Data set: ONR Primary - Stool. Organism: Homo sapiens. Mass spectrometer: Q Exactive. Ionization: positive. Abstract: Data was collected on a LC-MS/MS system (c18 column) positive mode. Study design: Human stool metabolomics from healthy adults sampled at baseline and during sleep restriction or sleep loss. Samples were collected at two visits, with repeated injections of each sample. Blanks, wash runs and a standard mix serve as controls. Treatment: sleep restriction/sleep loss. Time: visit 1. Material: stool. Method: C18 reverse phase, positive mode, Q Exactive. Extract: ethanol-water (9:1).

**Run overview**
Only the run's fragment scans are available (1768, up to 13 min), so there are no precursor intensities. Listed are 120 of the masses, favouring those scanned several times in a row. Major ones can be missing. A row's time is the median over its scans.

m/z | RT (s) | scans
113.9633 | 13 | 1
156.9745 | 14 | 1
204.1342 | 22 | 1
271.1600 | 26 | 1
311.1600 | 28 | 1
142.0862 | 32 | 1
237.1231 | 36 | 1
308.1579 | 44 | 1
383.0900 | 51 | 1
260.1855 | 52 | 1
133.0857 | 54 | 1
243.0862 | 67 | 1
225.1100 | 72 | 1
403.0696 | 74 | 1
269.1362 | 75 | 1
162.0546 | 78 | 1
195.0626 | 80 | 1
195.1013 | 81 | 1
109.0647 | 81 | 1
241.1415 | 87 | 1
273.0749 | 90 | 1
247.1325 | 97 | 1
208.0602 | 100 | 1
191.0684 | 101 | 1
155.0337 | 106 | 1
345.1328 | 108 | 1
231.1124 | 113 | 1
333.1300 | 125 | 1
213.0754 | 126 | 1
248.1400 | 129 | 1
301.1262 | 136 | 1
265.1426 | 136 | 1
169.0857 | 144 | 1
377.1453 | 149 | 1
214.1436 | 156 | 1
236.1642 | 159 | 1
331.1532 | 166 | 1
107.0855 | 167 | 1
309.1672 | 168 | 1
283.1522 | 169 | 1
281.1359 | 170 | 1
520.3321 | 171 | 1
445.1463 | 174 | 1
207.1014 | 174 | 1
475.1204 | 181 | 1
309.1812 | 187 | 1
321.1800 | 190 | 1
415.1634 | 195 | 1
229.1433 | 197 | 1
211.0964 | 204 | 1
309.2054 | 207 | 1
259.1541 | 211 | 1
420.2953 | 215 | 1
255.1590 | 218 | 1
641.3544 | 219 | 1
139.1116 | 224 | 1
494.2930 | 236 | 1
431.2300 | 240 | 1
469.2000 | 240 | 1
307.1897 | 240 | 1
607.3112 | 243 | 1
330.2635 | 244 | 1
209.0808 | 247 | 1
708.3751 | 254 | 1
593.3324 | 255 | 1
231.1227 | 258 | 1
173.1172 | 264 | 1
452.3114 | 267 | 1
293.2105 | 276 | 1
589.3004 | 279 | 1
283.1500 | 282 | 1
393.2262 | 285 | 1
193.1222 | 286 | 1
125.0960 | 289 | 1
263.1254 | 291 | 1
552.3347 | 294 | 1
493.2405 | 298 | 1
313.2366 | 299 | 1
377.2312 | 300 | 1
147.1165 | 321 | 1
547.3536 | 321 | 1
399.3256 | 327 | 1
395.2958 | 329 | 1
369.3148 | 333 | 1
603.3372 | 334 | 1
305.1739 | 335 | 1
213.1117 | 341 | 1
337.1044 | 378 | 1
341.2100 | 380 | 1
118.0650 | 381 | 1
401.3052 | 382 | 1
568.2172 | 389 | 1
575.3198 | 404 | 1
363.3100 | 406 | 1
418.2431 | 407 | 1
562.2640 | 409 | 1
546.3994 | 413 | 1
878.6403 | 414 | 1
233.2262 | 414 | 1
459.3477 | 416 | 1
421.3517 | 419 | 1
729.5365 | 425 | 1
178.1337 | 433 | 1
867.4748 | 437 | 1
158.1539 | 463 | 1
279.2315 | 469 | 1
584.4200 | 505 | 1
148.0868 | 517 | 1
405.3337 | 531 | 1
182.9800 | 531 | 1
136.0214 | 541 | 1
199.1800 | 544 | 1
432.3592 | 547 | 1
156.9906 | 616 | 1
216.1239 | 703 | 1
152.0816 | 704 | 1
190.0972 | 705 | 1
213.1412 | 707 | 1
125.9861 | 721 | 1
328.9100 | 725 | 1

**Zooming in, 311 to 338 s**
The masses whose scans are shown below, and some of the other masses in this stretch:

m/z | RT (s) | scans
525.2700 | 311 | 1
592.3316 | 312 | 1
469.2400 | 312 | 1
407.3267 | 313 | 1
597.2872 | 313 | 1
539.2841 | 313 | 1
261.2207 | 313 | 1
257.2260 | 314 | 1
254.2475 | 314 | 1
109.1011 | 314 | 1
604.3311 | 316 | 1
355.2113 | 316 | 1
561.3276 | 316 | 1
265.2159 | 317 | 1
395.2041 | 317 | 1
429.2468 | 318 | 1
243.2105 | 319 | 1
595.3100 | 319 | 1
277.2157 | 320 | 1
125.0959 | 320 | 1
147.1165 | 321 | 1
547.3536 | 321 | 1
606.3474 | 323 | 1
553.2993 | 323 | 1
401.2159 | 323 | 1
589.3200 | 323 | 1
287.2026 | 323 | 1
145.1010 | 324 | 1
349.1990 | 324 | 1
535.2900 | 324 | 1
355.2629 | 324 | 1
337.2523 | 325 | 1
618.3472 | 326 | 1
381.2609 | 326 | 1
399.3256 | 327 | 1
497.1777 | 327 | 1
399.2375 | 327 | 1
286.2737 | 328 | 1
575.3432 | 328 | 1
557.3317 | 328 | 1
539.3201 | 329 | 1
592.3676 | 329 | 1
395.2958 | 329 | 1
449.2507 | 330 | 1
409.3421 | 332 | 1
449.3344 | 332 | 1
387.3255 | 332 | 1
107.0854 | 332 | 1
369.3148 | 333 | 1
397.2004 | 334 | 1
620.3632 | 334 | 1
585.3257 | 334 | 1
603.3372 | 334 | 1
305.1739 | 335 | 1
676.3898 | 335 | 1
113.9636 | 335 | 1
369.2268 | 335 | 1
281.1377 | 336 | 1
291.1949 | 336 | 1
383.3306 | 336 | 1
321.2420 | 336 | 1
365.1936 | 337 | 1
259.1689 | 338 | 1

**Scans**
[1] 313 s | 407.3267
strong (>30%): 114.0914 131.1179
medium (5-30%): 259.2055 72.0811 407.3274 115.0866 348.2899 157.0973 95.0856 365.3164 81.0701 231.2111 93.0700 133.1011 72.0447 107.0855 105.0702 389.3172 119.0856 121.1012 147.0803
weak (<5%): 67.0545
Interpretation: Ion C24H43N2O3+, likely [M+H]+ of C24H42N2O3; structure open. Confidence 0.72.
Peaks:
  67.0545: C5H7+
  72.0447: C3H6NO+
  72.0811: C4H10N+
  81.0701: C6H9+
  93.0700: C7H9+
  95.0856: C7H11+
  105.0702: C8H9+
  107.0855: C8H11+
  114.0914: C6H12NO+
  115.0866: C5H11N2O+
  119.0856: C9H11+
  121.1012: C9H13+
  131.1179: C6H15N2O+
  133.1011: C10H13+
  147.0803: C10H11O+
  157.0973: C7H13N2O2+
  231.2111: C17H27+
  259.2055: C18H27O+
  348.2899: C22H38NO2+
  365.3164: C22H41N2O2+
  389.3172: C24H41N2O2+
  407.3274: precursor

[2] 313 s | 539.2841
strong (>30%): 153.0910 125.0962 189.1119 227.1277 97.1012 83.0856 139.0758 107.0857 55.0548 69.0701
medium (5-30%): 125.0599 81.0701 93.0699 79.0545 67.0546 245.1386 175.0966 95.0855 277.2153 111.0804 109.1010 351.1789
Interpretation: The ion is C28H43O10+. Confidence 0.93.
Peaks:
  55.0548: C4H7+
  67.0546: C5H7+
  69.0701: C5H9+
  79.0545: C6H7+
  81.0701: C6H9+
  83.0856: C6H11+
  93.0699: C7H9+
  95.0855: C7H11+
  97.1012: C7H13+
  107.0857: C8H11+
  109.1010: C8H13+
  111.0804: C7H11O+
  125.0599: C7H9O2+
  125.0962: C8H13O+
  139.0758: C8H11O2+
  153.0910: C9H13O2+
  175.0966: C8H15O4+
  189.1119: C9H17O4+
  227.1277: C12H19O4+
  245.1386: C12H21O5+
  277.2153: C18H29O2+

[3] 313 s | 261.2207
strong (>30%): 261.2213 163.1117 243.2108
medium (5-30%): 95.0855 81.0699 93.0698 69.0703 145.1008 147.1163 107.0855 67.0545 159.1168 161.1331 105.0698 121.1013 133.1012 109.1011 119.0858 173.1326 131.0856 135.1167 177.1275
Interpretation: The ion is C18H29O+. Confidence 1.00.
Peaks:
  67.0545: C5H7+
  69.0703: C5H9+
  81.0699: C6H9+
  93.0698: C7H9+
  95.0855: C7H11+
  105.0698: C8H9+
  107.0855: C8H11+
  109.1011: C8H13+
  119.0858: C9H11+
  121.1013: C9H13+
  131.0856: C10H11+
  133.1012: C10H13+
  135.1167: C10H15+
  145.1008: C11H13+
  147.1163: C11H15+
  159.1168: C12H15+
  161.1331: C12H17+
  163.1117: C11H15O+
  173.1326: C13H17+
  177.1275: C12H17O+
  243.2108: C18H27+
  261.2213: precursor

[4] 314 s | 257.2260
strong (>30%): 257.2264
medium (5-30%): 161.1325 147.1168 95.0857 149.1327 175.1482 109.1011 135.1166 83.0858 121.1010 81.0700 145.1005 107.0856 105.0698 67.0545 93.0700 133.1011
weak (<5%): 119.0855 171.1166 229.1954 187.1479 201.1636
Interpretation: The ion is C19H29+. Confidence 1.00.
Peaks:
  67.0545: C5H7+
  81.0700: C6H9+
  83.0858: C6H11+
  93.0700: C7H9+
  95.0857: C7H11+
  105.0698: C8H9+
  107.0856: C8H11+
  109.1011: C8H13+
  119.0855: C9H11+
  121.1010: C9H13+
  133.1011: C10H13+
  135.1166: C10H15+
  145.1005: C11H13+
  147.1168: C11H15+
  149.1327: C11H17+
  161.1325: C12H17+
  171.1166: C13H15+
  175.1482: C13H19+
  187.1479: C14H19+
  201.1636: C15H21+
  229.1954: C17H25+
  257.2264: precursor
Possible structures (probability):
  12% Androstane-3,17-diol, CC12CCC3C(CCC4CC(O)CCC43C)C1CCC2O as [M+H-2H2O]+
  9% CC12CCCC1C1CC=C3CC(O)CCC3(C)C1CC2 as [M+H-H2O]+
  9% CC12CCCC=C1CCC1C2CCC2(C)C(O)CCC12 as [M+H-H2O]+
  70% none of these

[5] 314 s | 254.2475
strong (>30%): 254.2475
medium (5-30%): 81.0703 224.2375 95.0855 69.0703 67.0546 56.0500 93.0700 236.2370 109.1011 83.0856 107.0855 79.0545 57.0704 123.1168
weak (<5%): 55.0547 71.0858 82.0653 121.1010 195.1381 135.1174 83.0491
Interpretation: The ion is C16H32NO+. Confidence 1.00.
Peaks:
  55.0547: C4H7+
  56.0500: C3H6N+
  57.0704: C4H9+
  67.0546: C5H7+
  69.0703: C5H9+
  71.0858: C5H11+
  79.0545: C6H7+
  81.0703: C6H9+
  82.0653: C5H8N+
  83.0491: C5H7O+
  83.0856: C6H11+
  93.0700: C7H9+
  95.0855: C7H11+
  107.0855: C8H11+
  109.1011: C8H13+
  121.1010: C9H13+
  123.1168: C9H15+
  135.1174: C10H15+
  224.2375: C15H30N+
  236.2370: C16H30N+
  254.2475: precursor

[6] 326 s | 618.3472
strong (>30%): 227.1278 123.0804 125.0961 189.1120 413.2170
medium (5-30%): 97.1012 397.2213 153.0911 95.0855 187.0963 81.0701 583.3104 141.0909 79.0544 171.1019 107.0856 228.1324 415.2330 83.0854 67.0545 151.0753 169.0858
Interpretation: Tentative composition C30H52NO12+. Another ion of the same compound would help confirm this. Confidence 0.74.
Peaks:
  67.0545: C5H7+
  79.0544: C6H7+
  81.0701: C6H9+
  83.0854: C6H11+
  95.0855: C7H11+
  97.1012: C7H13+
  107.0856: C8H11+
  123.0804: C8H11O+
  125.0961: C8H13O+
  141.0909: C8H13O2+
  151.0753: C9H11O2+
  153.0911: C9H13O2+
  169.0858: C9H13O3+
  171.1019: C9H15O3+
  187.0963: C9H15O4+
  189.1120: C9H17O4+
  227.1278: C12H19O4+
  397.2213: C21H33O7+
  413.2170: C21H33O8+
  415.2330: C21H35O8+
  583.3104: C30H47O11+

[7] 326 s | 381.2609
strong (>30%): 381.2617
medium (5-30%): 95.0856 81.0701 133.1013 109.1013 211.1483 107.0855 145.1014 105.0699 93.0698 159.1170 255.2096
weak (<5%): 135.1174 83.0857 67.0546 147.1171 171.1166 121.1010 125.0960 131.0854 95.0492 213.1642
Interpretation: By mass alone: 171.1166 C13H15+, 159.1170 C12H15+, 147.1171 C11H15+, 145.1014 C11H13+, 135.1174 C10H15+, 133.1013 C10H13+, 131.0854 C10H11+, 125.0960 C8H13O+, 121.1010 C9H13+, 109.1013 C8H13+, 107.0855 C8H11+, 105.0699 C8H9+, 95.0856 C7H11+, 95.0492 C6H7O+, 93.0698 C7H9+, 83.0857 C6H11+, 81.0701 C6H9+, 67.0546 C5H7+. Tentative formulas, best first: C26H37S+ 0.36.

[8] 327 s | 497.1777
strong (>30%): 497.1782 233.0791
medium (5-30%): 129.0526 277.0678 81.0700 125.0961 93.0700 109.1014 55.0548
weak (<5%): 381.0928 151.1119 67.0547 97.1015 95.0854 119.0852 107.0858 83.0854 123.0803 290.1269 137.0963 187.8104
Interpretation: By mass alone: 151.1119 C10H15O+, 137.0963 C9H13O+, 125.0961 C8H13O+, 123.0803 C8H11O+, 119.0852 C9H11+, 109.1014 C8H13+, 107.0858 C8H11+, 97.1015 C7H13+, 95.0854 C7H11+, 93.0700 C7H9+, 83.0854 C6H11+, 81.0700 C6H9+, 67.0547 C5H7+, 55.0548 C4H7+. Tentative formulas, best first: C25H30NaO9+ 0.25.

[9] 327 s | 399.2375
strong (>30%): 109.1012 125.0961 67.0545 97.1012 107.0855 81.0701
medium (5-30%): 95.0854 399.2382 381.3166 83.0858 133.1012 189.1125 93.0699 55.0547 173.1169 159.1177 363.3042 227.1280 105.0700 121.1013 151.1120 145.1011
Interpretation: Ion C21H35O7+, likely [M+H]+ of C21H34O7; structure open. A better scan would help confirm this. Confidence 0.81.
Peaks:
  55.0547: C4H7+
  67.0545: C5H7+
  81.0701: C6H9+
  83.0858: C6H11+
  93.0699: C7H9+
  95.0854: C7H11+
  97.1012: C7H13+
  105.0700: C8H9+
  107.0855: C8H11+
  109.1012: C8H13+
  121.1013: C9H13+
  125.0961: C8H13O+
  133.1012: C10H13+
  145.1011: C11H13+
  151.1120: C10H15O+
  159.1177: C12H15+
  173.1169: C9H17O3+
  189.1125: C9H17O4+
  227.1280: C12H19O4+
  399.2382: precursor

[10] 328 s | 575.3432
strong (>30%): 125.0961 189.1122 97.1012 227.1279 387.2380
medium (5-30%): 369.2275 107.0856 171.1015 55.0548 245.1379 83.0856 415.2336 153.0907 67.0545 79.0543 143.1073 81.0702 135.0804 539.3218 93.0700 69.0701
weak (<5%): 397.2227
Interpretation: Tentative composition C29H51O11+.
Peaks:
  55.0548: C4H7+
  67.0545: C5H7+
  69.0701: C5H9+
  79.0543: C6H7+
  81.0702: C6H9+
  83.0856: C6H11+
  93.0700: C7H9+
  97.1012: C7H13+
  107.0856: C8H11+
  125.0961: C8H13O+
  135.0804: C9H11O+
  143.1073: C8H15O2+
  153.0907: C9H13O2+
  171.1015: C9H15O3+
  189.1122: C9H17O4+
  227.1279: C12H19O4+
  245.1379: C12H21O5+
  369.2275: C20H33O6+
  387.2380: C20H35O7+
  415.2336: C21H35O8+
  539.3218: C29H47O9+

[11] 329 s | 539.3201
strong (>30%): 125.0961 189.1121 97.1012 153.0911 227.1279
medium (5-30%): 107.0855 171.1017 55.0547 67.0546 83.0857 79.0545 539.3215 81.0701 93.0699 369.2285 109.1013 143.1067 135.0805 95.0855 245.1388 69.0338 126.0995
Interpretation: Tentative composition C29H47O9+. Another ion of the same compound would help confirm this. Confidence 0.87.
Peaks:
  55.0547: C4H7+
  67.0546: C5H7+
  69.0338: C4H5O+
  79.0545: C6H7+
  81.0701: C6H9+
  83.0857: C6H11+
  93.0699: C7H9+
  95.0855: C7H11+
  97.1012: C7H13+
  107.0855: C8H11+
  109.1013: C8H13+
  125.0961: C8H13O+
  135.0805: C9H11O+
  143.1067: C8H15O2+
  153.0911: C9H13O2+
  171.1017: C9H15O3+
  189.1121: C9H17O4+
  227.1279: C12H19O4+
  245.1388: C12H21O5+
  369.2285: C20H33O6+
  539.3215: precursor

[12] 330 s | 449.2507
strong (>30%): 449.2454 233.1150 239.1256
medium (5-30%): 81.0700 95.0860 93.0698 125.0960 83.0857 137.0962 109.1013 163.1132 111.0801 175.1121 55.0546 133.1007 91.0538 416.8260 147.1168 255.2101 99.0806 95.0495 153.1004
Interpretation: By mass alone: 147.1168 C11H15+, 137.0962 C9H13O+, 133.1007 C10H13+, 125.0960 C8H13O+, 111.0801 C7H11O+, 109.1013 C8H13+, 99.0806 C6H11O+, 95.0860 C7H11+, 95.0495 C6H7O+, 93.0698 C7H9+, 91.0538 C7H7+, 83.0857 C6H11+, 81.0700 C6H9+, 55.0546 C4H7+. Tentative formulas, best first: C23H38NaO7+ 0.28.

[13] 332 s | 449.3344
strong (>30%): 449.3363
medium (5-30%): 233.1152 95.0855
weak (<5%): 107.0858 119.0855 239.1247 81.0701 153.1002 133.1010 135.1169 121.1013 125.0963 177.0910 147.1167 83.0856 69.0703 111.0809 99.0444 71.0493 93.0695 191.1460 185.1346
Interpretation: By mass alone: 147.1167 C11H15+, 135.1169 C10H15+, 133.1010 C10H13+, 125.0963 C8H13O+, 121.1013 C9H13+, 119.0855 C9H11+, 111.0809 C7H11O+, 107.0858 C8H11+, 99.0444 C5H7O2+, 95.0855 C7H11+, 93.0695 C7H9+, 83.0856 C6H11+, 81.0701 C6H9+, 71.0493 C4H7O+, 69.0703 C5H9+.

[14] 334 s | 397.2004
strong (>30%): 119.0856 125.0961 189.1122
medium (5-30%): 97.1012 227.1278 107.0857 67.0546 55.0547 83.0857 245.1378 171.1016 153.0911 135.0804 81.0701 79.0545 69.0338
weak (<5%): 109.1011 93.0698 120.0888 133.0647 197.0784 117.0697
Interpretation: Level 4: C24H29O5+.
Peaks:
  55.0547: C4H7+
  67.0546: C5H7+
  69.0338: C4H5O+
  79.0545: C6H7+
  81.0701: C6H9+
  83.0857: C6H11+
  97.1012: C7H13+
  107.0857: C8H11+
  119.0856: C9H11+
  125.0961: C8H13O+
  135.0804: C9H11O+
  153.0911: C9H13O2+
  171.1016: C9H15O3+
  189.1122: C9H17O4+
  227.1278: C12H19O4+
  245.1378: C12H21O5+

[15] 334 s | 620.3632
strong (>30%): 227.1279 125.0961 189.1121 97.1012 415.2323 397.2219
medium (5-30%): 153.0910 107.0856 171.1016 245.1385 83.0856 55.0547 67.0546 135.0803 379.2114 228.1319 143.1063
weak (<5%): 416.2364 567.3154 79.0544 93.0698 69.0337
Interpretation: Tentative composition C30H54NO12+.
Peaks:
  55.0547: C4H7+
  67.0546: C5H7+
  83.0856: C6H11+
  97.1012: C7H13+
  107.0856: C8H11+
  125.0961: C8H13O+
  135.0803: C9H11O+
  143.1063: C8H15O2+
  153.0910: C9H13O2+
  171.1016: C9H15O3+
  189.1121: C9H17O4+
  227.1279: C12H19O4+
  245.1385: C12H21O5+
  397.2219: C21H33O7+
  415.2323: C21H35O8+
  567.3154: C30H47O10+

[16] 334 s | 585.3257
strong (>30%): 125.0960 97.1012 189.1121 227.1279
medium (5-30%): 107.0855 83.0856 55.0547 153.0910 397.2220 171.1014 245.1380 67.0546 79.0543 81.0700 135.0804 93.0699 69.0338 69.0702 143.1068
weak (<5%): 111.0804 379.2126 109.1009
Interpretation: Tentative composition C30H49O11+. Confidence 0.88.
Peaks:
  55.0547: C4H7+
  67.0546: C5H7+
  69.0338: C4H5O+
  69.0702: C5H9+
  79.0543: C6H7+
  81.0700: C6H9+
  83.0856: C6H11+
  93.0699: C7H9+
  97.1012: C7H13+
  107.0855: C8H11+
  111.0804: C7H11O+
  125.0960: C8H13O+
  135.0804: C9H11O+
  143.1068: C8H15O2+
  153.0910: C9H13O2+
  171.1014: C9H15O3+
  189.1121: C9H17O4+
  227.1279: C12H19O4+
  245.1380: C12H21O5+
  379.2126: C21H31O6+
  397.2220: C21H33O7+

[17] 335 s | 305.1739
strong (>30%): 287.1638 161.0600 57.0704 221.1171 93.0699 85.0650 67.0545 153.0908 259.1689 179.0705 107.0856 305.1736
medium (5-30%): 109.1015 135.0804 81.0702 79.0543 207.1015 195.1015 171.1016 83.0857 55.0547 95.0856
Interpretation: Tentative composition C18H25O4+. Confidence 0.78.
Peaks:
  55.0547: C4H7+
  57.0704: C4H9+
  67.0545: C5H7+
  79.0543: C6H7+
  81.0702: C6H9+
  83.0857: C6H11+
  85.0650: C5H9O+
  93.0699: C7H9+
  95.0856: C7H11+
  107.0856: C8H11+
  109.1015: C8H13+
  135.0804: C9H11O+
  153.0908: C9H13O2+
  161.0600: C10H9O2+
  171.1016: C9H15O3+
  179.0705: C10H11O3+
  195.1015: C11H15O3+
  207.1015: C12H15O3+
  221.1171: C13H17O3+
  259.1689: C17H23O2+
  287.1638: C18H23O3+
  305.1736: precursor

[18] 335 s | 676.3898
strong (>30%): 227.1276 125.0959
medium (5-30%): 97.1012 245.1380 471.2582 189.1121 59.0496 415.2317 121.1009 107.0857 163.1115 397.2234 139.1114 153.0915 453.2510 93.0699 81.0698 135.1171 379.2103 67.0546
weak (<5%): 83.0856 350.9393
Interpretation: Ion C33H58NO13+, likely [M+NH4]+ of C33H54O13; structure open. A better scan would help confirm this. Confidence 0.78.
Peaks:
  59.0496: C3H7O+
  67.0546: C5H7+
  81.0698: C6H9+
  83.0856: C6H11+
  93.0699: C7H9+
  97.1012: C7H13+
  107.0857: C8H11+
  121.1009: C9H13+
  125.0959: C8H13O+
  135.1171: C10H15+
  139.1114: C9H15O+
  153.0915: C9H13O2+
  163.1115: C11H15O+
  189.1121: C9H17O4+
  227.1276: C12H19O4+
  245.1380: C12H21O5+
  379.2103: C21H31O6+
  397.2234: C21H33O7+
  415.2317: C21H35O8+
  471.2582: C24H39O9+

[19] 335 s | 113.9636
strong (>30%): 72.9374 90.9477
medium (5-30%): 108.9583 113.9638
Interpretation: Likely iron adduct ion: FeC2H4NO+. Confidence 0.97.

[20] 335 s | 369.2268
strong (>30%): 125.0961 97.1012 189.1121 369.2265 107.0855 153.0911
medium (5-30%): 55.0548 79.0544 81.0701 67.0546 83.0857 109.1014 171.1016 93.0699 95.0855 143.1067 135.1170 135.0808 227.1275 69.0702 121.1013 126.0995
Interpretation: The ion is C20H33O6+. Confidence 0.98.
Peaks:
  55.0548: C4H7+
  67.0546: C5H7+
  69.0702: C5H9+
  79.0544: C6H7+
  81.0701: C6H9+
  83.0857: C6H11+
  93.0699: C7H9+
  95.0855: C7H11+
  97.1012: C7H13+
  107.0855: C8H11+
  109.1014: C8H13+
  121.1013: C9H13+
  125.0961: C8H13O+
  135.0808: C9H11O+
  135.1170: C10H15+
  143.1067: C8H15O2+
  153.0911: C9H13O2+
  171.1016: C9H15O3+
  189.1121: C9H17O4+
  227.1275: C12H19O4+
  369.2265: precursor

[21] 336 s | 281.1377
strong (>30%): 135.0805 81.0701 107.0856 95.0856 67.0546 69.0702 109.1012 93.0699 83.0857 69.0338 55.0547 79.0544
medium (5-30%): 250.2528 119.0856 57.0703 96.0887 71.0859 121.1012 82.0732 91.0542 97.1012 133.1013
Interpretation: The ion is C15H21O5+. Confidence 0.99.
Peaks:
  55.0547: C4H7+
  57.0703: C4H9+
  67.0546: C5H7+
  69.0338: C4H5O+
  69.0702: C5H9+
  71.0859: C5H11+
  79.0544: C6H7+
  81.0701: C6H9+
  83.0857: C6H11+
  91.0542: C7H7+
  93.0699: C7H9+
  95.0856: C7H11+
  97.1012: C7H13+
  107.0856: C8H11+
  109.1012: C8H13+
  119.0856: C9H11+
  121.1012: C9H13+
  133.1013: C10H13+
  135.0805: C9H11O+

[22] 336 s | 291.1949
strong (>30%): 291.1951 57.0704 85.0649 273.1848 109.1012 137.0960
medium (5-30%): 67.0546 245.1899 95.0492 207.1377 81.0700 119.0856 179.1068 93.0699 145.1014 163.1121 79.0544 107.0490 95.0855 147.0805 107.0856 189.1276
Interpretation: The ion is C18H27O3+. Confidence 0.99.
Peaks:
  57.0704: C4H9+
  67.0546: C5H7+
  79.0544: C6H7+
  81.0700: C6H9+
  85.0649: C5H9O+
  93.0699: C7H9+
  95.0492: C6H7O+
  95.0855: C7H11+
  107.0490: C7H7O+
  107.0856: C8H11+
  109.1012: C8H13+
  119.0856: C9H11+
  137.0960: C9H13O+
  145.1014: C11H13+
  147.0805: C10H11O+
  163.1121: C11H15O+
  179.1068: C11H15O2+
  189.1276: C13H17O+
  207.1377: C13H19O2+
  245.1899: C17H25O+
  273.1848: C18H25O2+
  291.1951: precursor

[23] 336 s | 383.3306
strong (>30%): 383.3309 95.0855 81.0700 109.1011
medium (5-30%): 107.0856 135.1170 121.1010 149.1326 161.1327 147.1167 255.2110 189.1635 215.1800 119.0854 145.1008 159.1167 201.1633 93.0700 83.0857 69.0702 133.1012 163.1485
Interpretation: The ion is C27H43O+. Confidence 0.99.
Peaks:
  69.0702: C5H9+
  81.0700: C6H9+
  83.0857: C6H11+
  93.0700: C7H9+
  95.0855: C7H11+
  107.0856: C8H11+
  109.1011: C8H13+
  119.0854: C9H11+
  121.1010: C9H13+
  133.1012: C10H13+
  135.1170: C10H15+
  145.1008: C11H13+
  147.1167: C11H15+
  149.1326: C11H17+
  159.1167: C12H15+
  161.1327: C12H17+
  163.1485: C12H19+
  189.1635: C14H21+
  201.1633: C15H21+
  215.1800: C16H23+
  255.2110: C19H27+
  383.3309: precursor

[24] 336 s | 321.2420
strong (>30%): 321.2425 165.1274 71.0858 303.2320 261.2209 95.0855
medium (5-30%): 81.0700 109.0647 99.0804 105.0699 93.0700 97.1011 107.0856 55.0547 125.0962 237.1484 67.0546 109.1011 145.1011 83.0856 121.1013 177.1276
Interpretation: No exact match. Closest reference: 8-hydroxy-8-(3-octyloxiran-2-yl)octanoic acid, CCCCCCCCC1OC1C(O)CCCCCCC(=O)O ([M+H-2H2O]+ 279.2319), shifted by +42.0106 (+C2H2O). That gives C20H33O3+. The link is tentative.
Peaks:
  55.0547: C4H7+
  67.0546: C5H7+
  71.0858: C5H11+
  81.0700: C6H9+
  83.0856: C6H11+
  93.0700: C7H9+
  95.0855: C7H11+
  97.1011: C7H13+
  99.0804: C6H11O+
  105.0699: C8H9+
  107.0856: C8H11+
  109.0647: C7H9O+
  109.1011: C8H13+
  121.1013: C9H13+
  125.0962: C8H13O+
  145.1011: C11H13+
  165.1274: C11H17O+
  177.1276: C12H17O+
  237.1484: C14H21O3+
  261.2209: C18H29O+
  303.2320: C20H31O2+
  321.2425: precursor

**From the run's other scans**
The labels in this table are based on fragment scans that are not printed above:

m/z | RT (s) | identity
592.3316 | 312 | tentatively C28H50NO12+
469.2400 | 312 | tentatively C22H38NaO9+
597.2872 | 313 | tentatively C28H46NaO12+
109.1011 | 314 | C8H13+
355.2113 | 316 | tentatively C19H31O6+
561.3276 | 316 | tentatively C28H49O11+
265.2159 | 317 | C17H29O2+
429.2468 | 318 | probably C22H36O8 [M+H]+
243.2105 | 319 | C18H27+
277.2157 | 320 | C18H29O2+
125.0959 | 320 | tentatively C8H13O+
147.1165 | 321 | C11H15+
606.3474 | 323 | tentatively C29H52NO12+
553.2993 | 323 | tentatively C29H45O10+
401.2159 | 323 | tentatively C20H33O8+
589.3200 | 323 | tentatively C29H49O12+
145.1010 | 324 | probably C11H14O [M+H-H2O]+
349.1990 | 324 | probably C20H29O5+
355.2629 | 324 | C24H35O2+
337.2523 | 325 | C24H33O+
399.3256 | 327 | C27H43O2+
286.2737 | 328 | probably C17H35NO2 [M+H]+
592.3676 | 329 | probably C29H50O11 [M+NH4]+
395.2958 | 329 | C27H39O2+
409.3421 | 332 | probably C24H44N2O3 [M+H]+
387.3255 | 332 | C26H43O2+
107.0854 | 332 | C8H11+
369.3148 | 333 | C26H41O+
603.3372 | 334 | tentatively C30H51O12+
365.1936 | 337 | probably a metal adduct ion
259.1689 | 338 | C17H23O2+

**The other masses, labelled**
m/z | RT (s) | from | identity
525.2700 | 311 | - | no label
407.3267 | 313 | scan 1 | probably C24H42N2O3 [M+H]+
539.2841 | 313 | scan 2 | C28H43O10+
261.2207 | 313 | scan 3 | C18H29O+
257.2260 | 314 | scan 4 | C19H29+
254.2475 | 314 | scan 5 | C16H32NO+
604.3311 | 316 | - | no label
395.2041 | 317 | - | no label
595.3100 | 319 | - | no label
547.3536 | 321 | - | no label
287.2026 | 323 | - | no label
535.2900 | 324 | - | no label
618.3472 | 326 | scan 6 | tentatively C30H52NO12+
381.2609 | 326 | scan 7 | no label
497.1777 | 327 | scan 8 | no label
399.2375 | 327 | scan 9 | probably C21H34O7 [M+H]+
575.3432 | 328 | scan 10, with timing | probably [M+H]+ of the molecule that gives 592.3676 (C29H50O11)
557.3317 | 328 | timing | probably [M+H-H2O]+ of the molecule that gives 592.3676 (C29H50O11)
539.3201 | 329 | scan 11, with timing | probably [M+H-2H2O]+ of the molecule that gives 592.3676 (C29H50O11)
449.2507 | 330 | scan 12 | no label
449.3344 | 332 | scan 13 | no label
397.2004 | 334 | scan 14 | C24H29O5+
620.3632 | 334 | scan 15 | tentatively C30H54NO12+
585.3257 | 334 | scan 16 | tentatively C30H49O11+
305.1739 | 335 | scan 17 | tentatively C18H25O4+
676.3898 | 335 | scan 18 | probably C33H54O13 [M+NH4]+
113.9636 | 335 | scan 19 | probably an iron adduct ion
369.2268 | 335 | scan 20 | C20H33O6+
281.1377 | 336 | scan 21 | C15H21O5+
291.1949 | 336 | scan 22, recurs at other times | C18H27O3+ (perhaps background, or a peak's tail)
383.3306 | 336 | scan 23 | C27H43O+
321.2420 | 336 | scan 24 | C20H33O3+

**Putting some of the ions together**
- At 329 s, 4 masses probably come from one molecule, C29H50O11: 592.3676 [M+NH4]+, 575.3432 [M+H]+, 557.3317 [M+H-H2O]+ and 539.3201 [M+H-2H2O]+.